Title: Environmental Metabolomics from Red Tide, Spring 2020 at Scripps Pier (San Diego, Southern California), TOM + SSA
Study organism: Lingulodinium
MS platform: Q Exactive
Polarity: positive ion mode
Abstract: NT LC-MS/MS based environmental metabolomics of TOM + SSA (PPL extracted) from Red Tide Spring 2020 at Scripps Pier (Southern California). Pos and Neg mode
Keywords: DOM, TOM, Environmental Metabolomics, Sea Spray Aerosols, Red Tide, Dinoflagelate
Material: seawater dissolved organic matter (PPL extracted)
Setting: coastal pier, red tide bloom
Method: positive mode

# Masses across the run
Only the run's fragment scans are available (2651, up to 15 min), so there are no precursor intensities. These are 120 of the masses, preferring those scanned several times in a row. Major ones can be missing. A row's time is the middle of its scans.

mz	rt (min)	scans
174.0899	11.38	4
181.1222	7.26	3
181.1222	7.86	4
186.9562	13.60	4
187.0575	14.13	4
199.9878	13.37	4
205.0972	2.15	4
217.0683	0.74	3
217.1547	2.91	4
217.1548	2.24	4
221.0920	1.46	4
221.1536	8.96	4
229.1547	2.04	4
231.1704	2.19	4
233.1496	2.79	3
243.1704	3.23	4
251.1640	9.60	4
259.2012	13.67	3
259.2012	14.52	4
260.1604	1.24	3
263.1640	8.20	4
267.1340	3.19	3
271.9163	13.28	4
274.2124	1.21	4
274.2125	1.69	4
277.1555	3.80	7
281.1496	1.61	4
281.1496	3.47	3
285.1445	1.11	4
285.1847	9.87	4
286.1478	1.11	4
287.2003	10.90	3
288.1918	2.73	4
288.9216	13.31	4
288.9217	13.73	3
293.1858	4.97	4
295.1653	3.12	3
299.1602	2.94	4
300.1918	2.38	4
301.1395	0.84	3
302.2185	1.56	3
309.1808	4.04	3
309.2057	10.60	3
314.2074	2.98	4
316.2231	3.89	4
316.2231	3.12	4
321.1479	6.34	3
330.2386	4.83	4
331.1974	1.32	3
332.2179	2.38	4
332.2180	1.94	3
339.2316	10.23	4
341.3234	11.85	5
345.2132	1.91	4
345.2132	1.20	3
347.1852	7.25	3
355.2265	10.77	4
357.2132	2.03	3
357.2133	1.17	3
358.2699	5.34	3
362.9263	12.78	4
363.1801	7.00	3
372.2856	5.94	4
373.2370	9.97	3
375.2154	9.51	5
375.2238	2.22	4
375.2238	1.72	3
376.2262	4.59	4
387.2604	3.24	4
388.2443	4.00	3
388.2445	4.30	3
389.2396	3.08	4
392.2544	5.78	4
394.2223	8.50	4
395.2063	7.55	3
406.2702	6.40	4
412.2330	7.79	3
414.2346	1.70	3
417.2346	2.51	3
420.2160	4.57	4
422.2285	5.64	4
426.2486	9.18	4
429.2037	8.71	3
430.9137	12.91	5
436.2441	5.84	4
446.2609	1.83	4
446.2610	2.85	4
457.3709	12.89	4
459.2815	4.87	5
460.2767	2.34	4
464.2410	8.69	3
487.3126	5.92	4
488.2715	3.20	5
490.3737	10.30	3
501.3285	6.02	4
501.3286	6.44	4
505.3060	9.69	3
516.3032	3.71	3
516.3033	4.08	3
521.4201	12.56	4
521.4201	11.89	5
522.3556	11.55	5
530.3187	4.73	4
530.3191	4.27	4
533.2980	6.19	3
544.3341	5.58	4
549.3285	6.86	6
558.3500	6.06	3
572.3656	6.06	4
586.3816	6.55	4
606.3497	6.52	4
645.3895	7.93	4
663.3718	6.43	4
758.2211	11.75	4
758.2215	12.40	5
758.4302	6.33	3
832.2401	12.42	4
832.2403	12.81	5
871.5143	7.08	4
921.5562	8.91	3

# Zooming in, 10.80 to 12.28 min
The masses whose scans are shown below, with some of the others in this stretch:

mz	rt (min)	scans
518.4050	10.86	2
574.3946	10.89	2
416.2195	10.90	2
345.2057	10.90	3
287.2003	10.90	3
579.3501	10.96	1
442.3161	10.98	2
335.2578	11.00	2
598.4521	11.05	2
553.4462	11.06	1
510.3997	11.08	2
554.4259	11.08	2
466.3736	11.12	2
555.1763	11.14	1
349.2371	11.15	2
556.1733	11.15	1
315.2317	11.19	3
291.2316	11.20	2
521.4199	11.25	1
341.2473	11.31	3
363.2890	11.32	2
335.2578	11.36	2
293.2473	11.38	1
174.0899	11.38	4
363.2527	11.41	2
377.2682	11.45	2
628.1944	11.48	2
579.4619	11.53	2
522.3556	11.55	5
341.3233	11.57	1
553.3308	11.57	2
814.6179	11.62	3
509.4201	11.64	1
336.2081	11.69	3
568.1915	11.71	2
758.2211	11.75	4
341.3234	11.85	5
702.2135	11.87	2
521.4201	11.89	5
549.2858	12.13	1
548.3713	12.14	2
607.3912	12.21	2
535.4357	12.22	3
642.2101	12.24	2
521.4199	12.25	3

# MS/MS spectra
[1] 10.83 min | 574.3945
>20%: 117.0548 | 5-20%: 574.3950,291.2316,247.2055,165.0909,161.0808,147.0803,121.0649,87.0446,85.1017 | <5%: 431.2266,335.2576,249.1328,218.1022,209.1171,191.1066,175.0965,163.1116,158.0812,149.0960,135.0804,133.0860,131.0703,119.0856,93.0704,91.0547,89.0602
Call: [M+NH4]+ of C30H52O9; a weak lead is CCCCCCCCCc1ccc(OCCOCCOCCOCCOCCOCCOCC(=O)OC)cc1 or something close to it. Confidence 0.53. Likely class: Phenol ethers.
Peak formulas, by exact mass:
  574.3950 C30H56NO9+ (precursor)
  291.2316 C19H31O2+
  247.2055 C17H27O+
  165.0909 C10H13O2+
  161.0808 C7H13O4+
  147.0803 C10H11O+
  121.0649 C8H9O+
  117.0548 C5H9O3+
  89.0602 C4H9O2+
  87.0446 C4H7O2+
  85.1017 C6H13+
Candidates for C30H52O9 [M+NH4]+, with the chance of each:
  CCCCCCCCCc1ccc(OCCOCCOCCOCCOCCOCCOCC(=O)OC)cc1 0.41
  CCCCCCCCCc1ccc(OCCOCCOCCOCCOCCOCCOCCC(=O)O)cc1 0.19
  none of these 0.40

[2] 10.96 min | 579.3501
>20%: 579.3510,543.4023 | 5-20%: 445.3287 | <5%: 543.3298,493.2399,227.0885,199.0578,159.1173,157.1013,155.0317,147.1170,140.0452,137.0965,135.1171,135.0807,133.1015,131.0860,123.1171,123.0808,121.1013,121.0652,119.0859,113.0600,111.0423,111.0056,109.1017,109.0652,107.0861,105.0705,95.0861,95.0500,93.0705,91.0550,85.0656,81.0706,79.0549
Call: Comes out with scan 1, and together they fit one molecule, C30H52O9, as [M+NH4]+ there and [M+Na]+ here. That would make the ion C30H52NaO9+.

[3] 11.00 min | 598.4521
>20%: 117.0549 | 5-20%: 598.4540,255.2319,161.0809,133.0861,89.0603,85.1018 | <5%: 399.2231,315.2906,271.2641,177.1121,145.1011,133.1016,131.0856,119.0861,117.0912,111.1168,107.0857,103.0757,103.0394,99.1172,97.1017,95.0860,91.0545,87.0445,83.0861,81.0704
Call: [M+NH4]+ of C30H60O10; a weak lead is CCCCCCCCCCCCCOCCOCCOCCOCCOCCOCCOCCOCC(=O)OC or something close to it. Confidence 0.61. Likely class: Carboxylic acids and derivatives.
Peak formulas, by exact mass:
  598.4540 C30H64NO10+ (precursor)
  255.2319 C16H31O2+
  161.0809 C7H13O4+
  133.0861 C6H13O3+
  117.0549 C5H9O3+
  89.0603 C4H9O2+
  85.1018 C6H13+

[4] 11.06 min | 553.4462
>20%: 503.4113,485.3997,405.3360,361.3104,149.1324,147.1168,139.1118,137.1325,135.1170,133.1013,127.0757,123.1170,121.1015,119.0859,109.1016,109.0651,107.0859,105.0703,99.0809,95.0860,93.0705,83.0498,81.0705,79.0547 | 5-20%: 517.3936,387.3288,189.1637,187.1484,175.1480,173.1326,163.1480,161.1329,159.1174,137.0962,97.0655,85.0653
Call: By mass alone: 173.1326 C13H17+, 163.1480 C12H19+, 161.1329 C12H17+, 159.1174 C12H15+, 149.1324 C11H17+, 147.1168 C11H15+, 139.1118 C9H15O+, 137.1325 C10H17+, 137.0962 C9H13O+, 135.1170 C10H15+, 133.1013 C10H13+, 127.0757 C7H11O2+, 123.1170 C9H15+, 121.1015 C9H13+, 119.0859 C9H11+, 109.1016 C8H13+, 109.0651 C7H9O+, 107.0859 C8H11+, 105.0703 C8H9+, 99.0809 C6H11O+, 95.0860 C7H11+, 85.0653 C5H9O+, 79.0547 C6H7+.

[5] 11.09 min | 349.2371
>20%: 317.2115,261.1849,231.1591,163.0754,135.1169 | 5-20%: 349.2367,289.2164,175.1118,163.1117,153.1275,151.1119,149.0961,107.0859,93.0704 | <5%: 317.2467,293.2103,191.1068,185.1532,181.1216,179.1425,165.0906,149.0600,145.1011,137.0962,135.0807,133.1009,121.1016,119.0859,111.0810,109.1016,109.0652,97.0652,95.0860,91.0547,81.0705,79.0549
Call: Ion C21H33O4+, likely [M+H]+ of C21H32O4; structure open. Confidence 0.90.
Peak formulas, by exact mass:
  349.2367 C21H33O4+ (precursor)
  317.2115 C20H29O3+ (CH4O lost)
  289.2164 C19H29O2+ (C2H4O2 lost)
  261.1849 C17H25O2+ (C4H8O2 lost)
  231.1591 C12H23O4+
  191.1068 C12H15O2+
  175.1118 C12H15O+
  163.1117 C11H15O+
  163.0754 C10H11O2+
  153.1275 C10H17O+
  151.1119 C10H15O+
  149.0961 C10H13O+
  137.0962 C9H13O+
  135.1169 C10H15+
  107.0859 C8H11+
  97.0652 C6H9O+
  95.0860 C7H11+
  93.0704 C7H9+
  81.0705 C6H9+
  79.0549 C6H7+

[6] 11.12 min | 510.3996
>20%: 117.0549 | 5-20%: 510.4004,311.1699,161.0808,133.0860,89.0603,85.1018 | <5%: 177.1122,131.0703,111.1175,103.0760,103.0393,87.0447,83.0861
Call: [M+NH4]+ of C26H52O8; a weak lead is CCCCCCCCCCCCCOCCOCCOCCOCCOCCOCC(=O)OC or something close to it. Confidence 0.52. Likely class: Carboxylic acids and derivatives.
Peak formulas, by exact mass:
  510.4004 C26H56NO8+ (precursor)
  311.1699 C13H27O8+
  161.0808 C7H13O4+
  133.0860 C6H13O3+
  117.0549 C5H9O3+
  89.0603 C4H9O2+
  85.1018 C6H13+

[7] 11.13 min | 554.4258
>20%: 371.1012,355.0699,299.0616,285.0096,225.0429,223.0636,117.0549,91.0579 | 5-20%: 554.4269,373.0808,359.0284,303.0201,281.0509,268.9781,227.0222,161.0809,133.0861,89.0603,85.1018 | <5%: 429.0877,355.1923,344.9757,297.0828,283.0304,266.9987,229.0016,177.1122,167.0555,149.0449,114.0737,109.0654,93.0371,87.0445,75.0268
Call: Likely siloxane background ion. Confidence 0.95.

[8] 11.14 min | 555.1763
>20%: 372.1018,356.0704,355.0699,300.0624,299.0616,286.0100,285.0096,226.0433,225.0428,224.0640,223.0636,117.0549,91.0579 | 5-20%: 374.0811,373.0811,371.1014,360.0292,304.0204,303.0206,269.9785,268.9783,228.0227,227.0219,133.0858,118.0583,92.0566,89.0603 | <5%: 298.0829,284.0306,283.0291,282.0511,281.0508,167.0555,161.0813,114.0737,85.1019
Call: By mass alone: 133.0858 C6H13O3+, 117.0549 C5H9O3+.

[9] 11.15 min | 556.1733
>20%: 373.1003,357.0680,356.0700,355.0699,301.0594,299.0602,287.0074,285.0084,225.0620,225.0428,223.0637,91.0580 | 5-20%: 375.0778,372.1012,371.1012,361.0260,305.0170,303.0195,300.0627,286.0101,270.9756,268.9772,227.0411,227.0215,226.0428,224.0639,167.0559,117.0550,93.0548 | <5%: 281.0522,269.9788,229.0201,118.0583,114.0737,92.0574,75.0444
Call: By mass alone: 117.0550 C5H9O3+, 93.0548 C3H9O3+.

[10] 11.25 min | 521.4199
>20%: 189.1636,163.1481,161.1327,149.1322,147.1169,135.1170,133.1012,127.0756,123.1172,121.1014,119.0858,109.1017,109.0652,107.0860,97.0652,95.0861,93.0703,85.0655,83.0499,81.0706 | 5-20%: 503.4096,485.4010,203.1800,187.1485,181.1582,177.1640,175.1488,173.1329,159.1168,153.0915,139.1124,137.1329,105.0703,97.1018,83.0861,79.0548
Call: Ion C32H57O5+, likely [M+H]+ of C32H56O5; structure open. Confidence 0.85.
Peak formulas, by exact mass:
  503.4096 C32H55O4+ (H2O lost)
  203.1800 C15H23+
  189.1636 C14H21+
  187.1485 C14H19+
  181.1582 C12H21O+
  177.1640 C13H21+
  175.1488 C13H19+
  173.1329 C13H17+
  163.1481 C12H19+
  161.1327 C12H17+
  159.1168 C12H15+
  153.0915 C9H13O2+
  149.1322 C11H17+
  147.1169 C11H15+
  139.1124 C9H15O+
  137.1329 C10H17+
  135.1170 C10H15+
  133.1012 C10H13+
  127.0756 C7H11O2+
  123.1172 C9H15+
  121.1014 C9H13+
  119.0858 C9H11+
  109.1017 C8H13+
  109.0652 C7H9O+
  107.0860 C8H11+
  105.0703 C8H9+
  97.1018 C7H13+
  97.0652 C6H9O+
  95.0861 C7H11+
  93.0703 C7H9+
  85.0655 C5H9O+
  83.0861 C6H11+
  83.0499 C5H7O+
  81.0706 C6H9+
  79.0548 C6H7+

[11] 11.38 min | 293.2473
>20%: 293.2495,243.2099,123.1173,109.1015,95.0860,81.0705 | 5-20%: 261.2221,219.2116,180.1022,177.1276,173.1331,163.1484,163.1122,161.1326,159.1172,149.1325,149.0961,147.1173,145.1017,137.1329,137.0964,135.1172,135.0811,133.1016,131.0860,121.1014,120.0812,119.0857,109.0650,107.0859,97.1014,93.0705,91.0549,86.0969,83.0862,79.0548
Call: Losses from the precursor: CH4O to 261.2221. By mass alone: 163.1484 C12H19+, 163.1122 C11H15O+, 161.1326 C12H17+, 149.1325 C11H17+, 149.0961 C10H13O+, 147.1173 C11H15+, 137.1329 C10H17+, 137.0964 C9H13O+, 135.1172 C10H15+, 135.0811 C9H11O+, 133.1016 C10H13+, 123.1173 C9H15+, 121.1014 C9H13+, 119.0857 C9H11+, 109.1015 C8H13+, 109.0650 C7H9O+, 107.0859 C8H11+, 97.1014 C7H13+, 95.0860 C7H11+, 93.0705 C7H9+, 86.0969 C5H12N+.

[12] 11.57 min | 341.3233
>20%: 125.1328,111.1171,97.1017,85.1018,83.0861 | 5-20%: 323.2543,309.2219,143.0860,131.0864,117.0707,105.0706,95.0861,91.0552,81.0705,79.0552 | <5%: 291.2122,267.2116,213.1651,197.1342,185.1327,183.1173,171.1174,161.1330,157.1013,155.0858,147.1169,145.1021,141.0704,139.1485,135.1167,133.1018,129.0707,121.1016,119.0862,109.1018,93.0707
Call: Ion C22H45S+, likely [M+H]+ of C22H44S; structure open. Confidence 0.82.
Peak formulas, by exact mass:
  139.1485 C10H19+
  125.1328 C9H17+
  111.1171 C8H15+
  109.1018 C8H13+
  97.1017 C7H13+
  95.0861 C7H11+
  85.1018 C6H13+
  83.0861 C6H11+
  81.0705 C6H9+

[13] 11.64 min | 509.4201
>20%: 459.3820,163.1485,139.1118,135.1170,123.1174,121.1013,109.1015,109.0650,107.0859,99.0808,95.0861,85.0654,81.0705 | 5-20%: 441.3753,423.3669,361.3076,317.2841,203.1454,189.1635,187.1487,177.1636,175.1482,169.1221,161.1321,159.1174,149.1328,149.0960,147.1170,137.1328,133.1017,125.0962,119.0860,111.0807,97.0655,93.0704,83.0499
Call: Ion C31H57O5+, likely [M+H]+ of C31H56O5; structure open. Confidence 0.82.
Peak formulas, by exact mass:
  317.2841 C22H37O+
  189.1635 C14H21+
  187.1487 C14H19+
  177.1636 C13H21+
  175.1482 C13H19+
  169.1221 C10H17O2+
  163.1485 C12H19+
  161.1321 C12H17+
  159.1174 C12H15+
  149.1328 C11H17+
  149.0960 C10H13O+
  147.1170 C11H15+
  139.1118 C9H15O+
  137.1328 C10H17+
  135.1170 C10H15+
  133.1017 C10H13+
  125.0962 C8H13O+
  123.1174 C9H15+
  121.1013 C9H13+
  119.0860 C9H11+
  111.0807 C7H11O+
  109.1015 C8H13+
  109.0650 C7H9O+
  107.0859 C8H11+
  99.0808 C6H11O+
  97.0655 C6H9O+
  95.0861 C7H11+
  93.0704 C7H9+
  85.0654 C5H9O+
  83.0499 C5H7O+
  81.0705 C6H9+

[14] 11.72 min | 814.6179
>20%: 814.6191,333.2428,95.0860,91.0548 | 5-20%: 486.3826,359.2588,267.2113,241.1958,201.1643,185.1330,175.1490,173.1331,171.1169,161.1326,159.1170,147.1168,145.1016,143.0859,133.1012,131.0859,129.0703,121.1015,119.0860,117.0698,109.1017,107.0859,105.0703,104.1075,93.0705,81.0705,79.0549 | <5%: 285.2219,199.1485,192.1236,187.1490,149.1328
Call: By mass alone: 173.1331 C13H17+, 171.1169 C13H15+, 161.1326 C12H17+, 159.1170 C12H15+, 149.1328 C11H17+, 147.1168 C11H15+, 145.1016 C11H13+, 143.0859 C11H11+, 133.1012 C10H13+, 131.0859 C10H11+, 129.0703 C10H9+, 121.1015 C9H13+, 119.0860 C9H11+, 117.0698 C9H9+, 109.1017 C8H13+, 107.0859 C8H11+, 105.0703 C8H9+, 104.1075 C5H14NO+, 95.0860 C7H11+, 91.0548 C7H7+.

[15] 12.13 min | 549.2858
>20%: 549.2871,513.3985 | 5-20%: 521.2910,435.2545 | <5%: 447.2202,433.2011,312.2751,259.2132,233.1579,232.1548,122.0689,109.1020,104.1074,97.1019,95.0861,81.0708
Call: Losses from the precursor: CO to 521.2910. By mass alone: 104.1074 C5H14NO+, 95.0861 C7H11+.

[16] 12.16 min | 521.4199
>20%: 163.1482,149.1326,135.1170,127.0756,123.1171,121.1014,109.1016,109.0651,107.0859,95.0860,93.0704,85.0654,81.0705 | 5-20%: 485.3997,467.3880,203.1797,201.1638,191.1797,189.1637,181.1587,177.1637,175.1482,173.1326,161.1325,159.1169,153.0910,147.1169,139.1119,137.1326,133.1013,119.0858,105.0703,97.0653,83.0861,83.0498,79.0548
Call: Ion C32H57O5+, likely [M+H]+ of C32H56O5; structure open. Confidence 0.85.
Peak formulas, by exact mass:
  485.3997 C32H53O3+ (2 H2O lost)
  467.3880 C32H51O2+ (3 H2O lost)
  203.1797 C15H23+
  201.1638 C15H21+
  191.1797 C14H23+
  189.1637 C14H21+
  181.1587 C12H21O+
  177.1637 C13H21+
  175.1482 C13H19+
  173.1326 C13H17+
  163.1482 C12H19+
  161.1325 C12H17+
  159.1169 C12H15+
  153.0910 C9H13O2+
  149.1326 C11H17+
  147.1169 C11H15+
  139.1119 C9H15O+
  137.1326 C10H17+
  135.1170 C10H15+
  133.1013 C10H13+
  127.0756 C7H11O2+
  123.1171 C9H15+
  121.1014 C9H13+
  119.0858 C9H11+
  109.1016 C8H13+
  109.0651 C7H9O+
  107.0859 C8H11+
  105.0703 C8H9+
  97.0653 C6H9O+
  95.0860 C7H11+
  93.0704 C7H9+
  85.0654 C5H9O+
  83.0861 C6H11+
  83.0498 C5H7O+
  81.0705 C6H9+
  79.0548 C6H7+

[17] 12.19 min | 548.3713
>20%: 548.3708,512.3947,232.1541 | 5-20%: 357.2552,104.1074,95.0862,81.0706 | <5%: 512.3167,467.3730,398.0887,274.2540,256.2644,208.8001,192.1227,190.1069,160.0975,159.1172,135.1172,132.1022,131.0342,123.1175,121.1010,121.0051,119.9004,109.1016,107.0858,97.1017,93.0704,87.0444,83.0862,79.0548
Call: Losses from the precursor: HCl to 512.3947. By mass alone: 104.1074 C5H14NO+.

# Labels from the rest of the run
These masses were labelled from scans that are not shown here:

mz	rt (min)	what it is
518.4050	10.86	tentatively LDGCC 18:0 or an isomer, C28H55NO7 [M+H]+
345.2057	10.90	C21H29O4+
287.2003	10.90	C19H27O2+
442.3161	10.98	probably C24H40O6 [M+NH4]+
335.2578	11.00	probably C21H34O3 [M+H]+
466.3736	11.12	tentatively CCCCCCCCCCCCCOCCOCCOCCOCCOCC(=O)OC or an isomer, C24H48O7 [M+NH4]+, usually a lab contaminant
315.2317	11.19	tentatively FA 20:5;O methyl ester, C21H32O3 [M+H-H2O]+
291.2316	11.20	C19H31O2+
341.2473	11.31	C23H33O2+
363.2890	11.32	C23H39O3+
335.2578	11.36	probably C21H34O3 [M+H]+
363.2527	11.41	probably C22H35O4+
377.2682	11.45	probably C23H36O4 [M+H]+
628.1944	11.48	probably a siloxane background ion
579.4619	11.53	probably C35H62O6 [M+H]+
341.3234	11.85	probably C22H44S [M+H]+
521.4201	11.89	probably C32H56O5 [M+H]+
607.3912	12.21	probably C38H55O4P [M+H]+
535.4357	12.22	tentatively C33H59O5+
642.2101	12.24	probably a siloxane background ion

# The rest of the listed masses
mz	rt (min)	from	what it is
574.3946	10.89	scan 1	tentatively CCCCCCCCCc1ccc(OCCOCCOCCOCCOCCOCCOCC(=O)OC)cc1 or an isomer, C30H52O9 [M+NH4]+, usually a lab contaminant
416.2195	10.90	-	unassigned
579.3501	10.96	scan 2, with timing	probably [M+Na]+ of the molecule that gives 574.3946 (C30H52O9), usually a lab contaminant
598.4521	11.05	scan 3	tentatively CCCCCCCCCCCCCOCCOCCOCCOCCOCCOCCOCCOCC(=O)OC or an isomer, C30H60O10 [M+NH4]+, usually a lab contaminant
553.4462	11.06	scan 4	unassigned
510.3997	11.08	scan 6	tentatively CCCCCCCCCCCCCOCCOCCOCCOCCOCCOCC(=O)OC or an isomer, C26H52O8 [M+NH4]+, usually a lab contaminant
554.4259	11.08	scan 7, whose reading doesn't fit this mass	unassigned
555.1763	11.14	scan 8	unassigned
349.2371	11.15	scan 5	probably C21H32O4 [M+H]+
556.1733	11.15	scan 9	unassigned
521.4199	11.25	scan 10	probably C32H56O5 [M+H]+
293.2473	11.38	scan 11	unassigned
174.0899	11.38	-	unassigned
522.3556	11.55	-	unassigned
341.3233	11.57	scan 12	probably C22H44S [M+H]+
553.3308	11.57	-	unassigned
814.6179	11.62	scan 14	unassigned
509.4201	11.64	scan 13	probably C31H56O5 [M+H]+
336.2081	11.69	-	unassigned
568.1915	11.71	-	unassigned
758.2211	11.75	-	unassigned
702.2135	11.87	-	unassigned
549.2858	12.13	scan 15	unassigned
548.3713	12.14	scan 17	unassigned
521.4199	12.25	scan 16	probably C32H56O5 [M+H]+

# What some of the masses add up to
- At 10.89 min, 2 masses probably come from one molecule, tentatively CCCCCCCCCc1ccc(OCCOCCOCCOCCOCCOCCOCC(=O)OC)cc1 or an isomer (C30H52O9), usually a lab contaminant: 574.3946 [M+NH4]+ and 579.3501 [M+Na]+.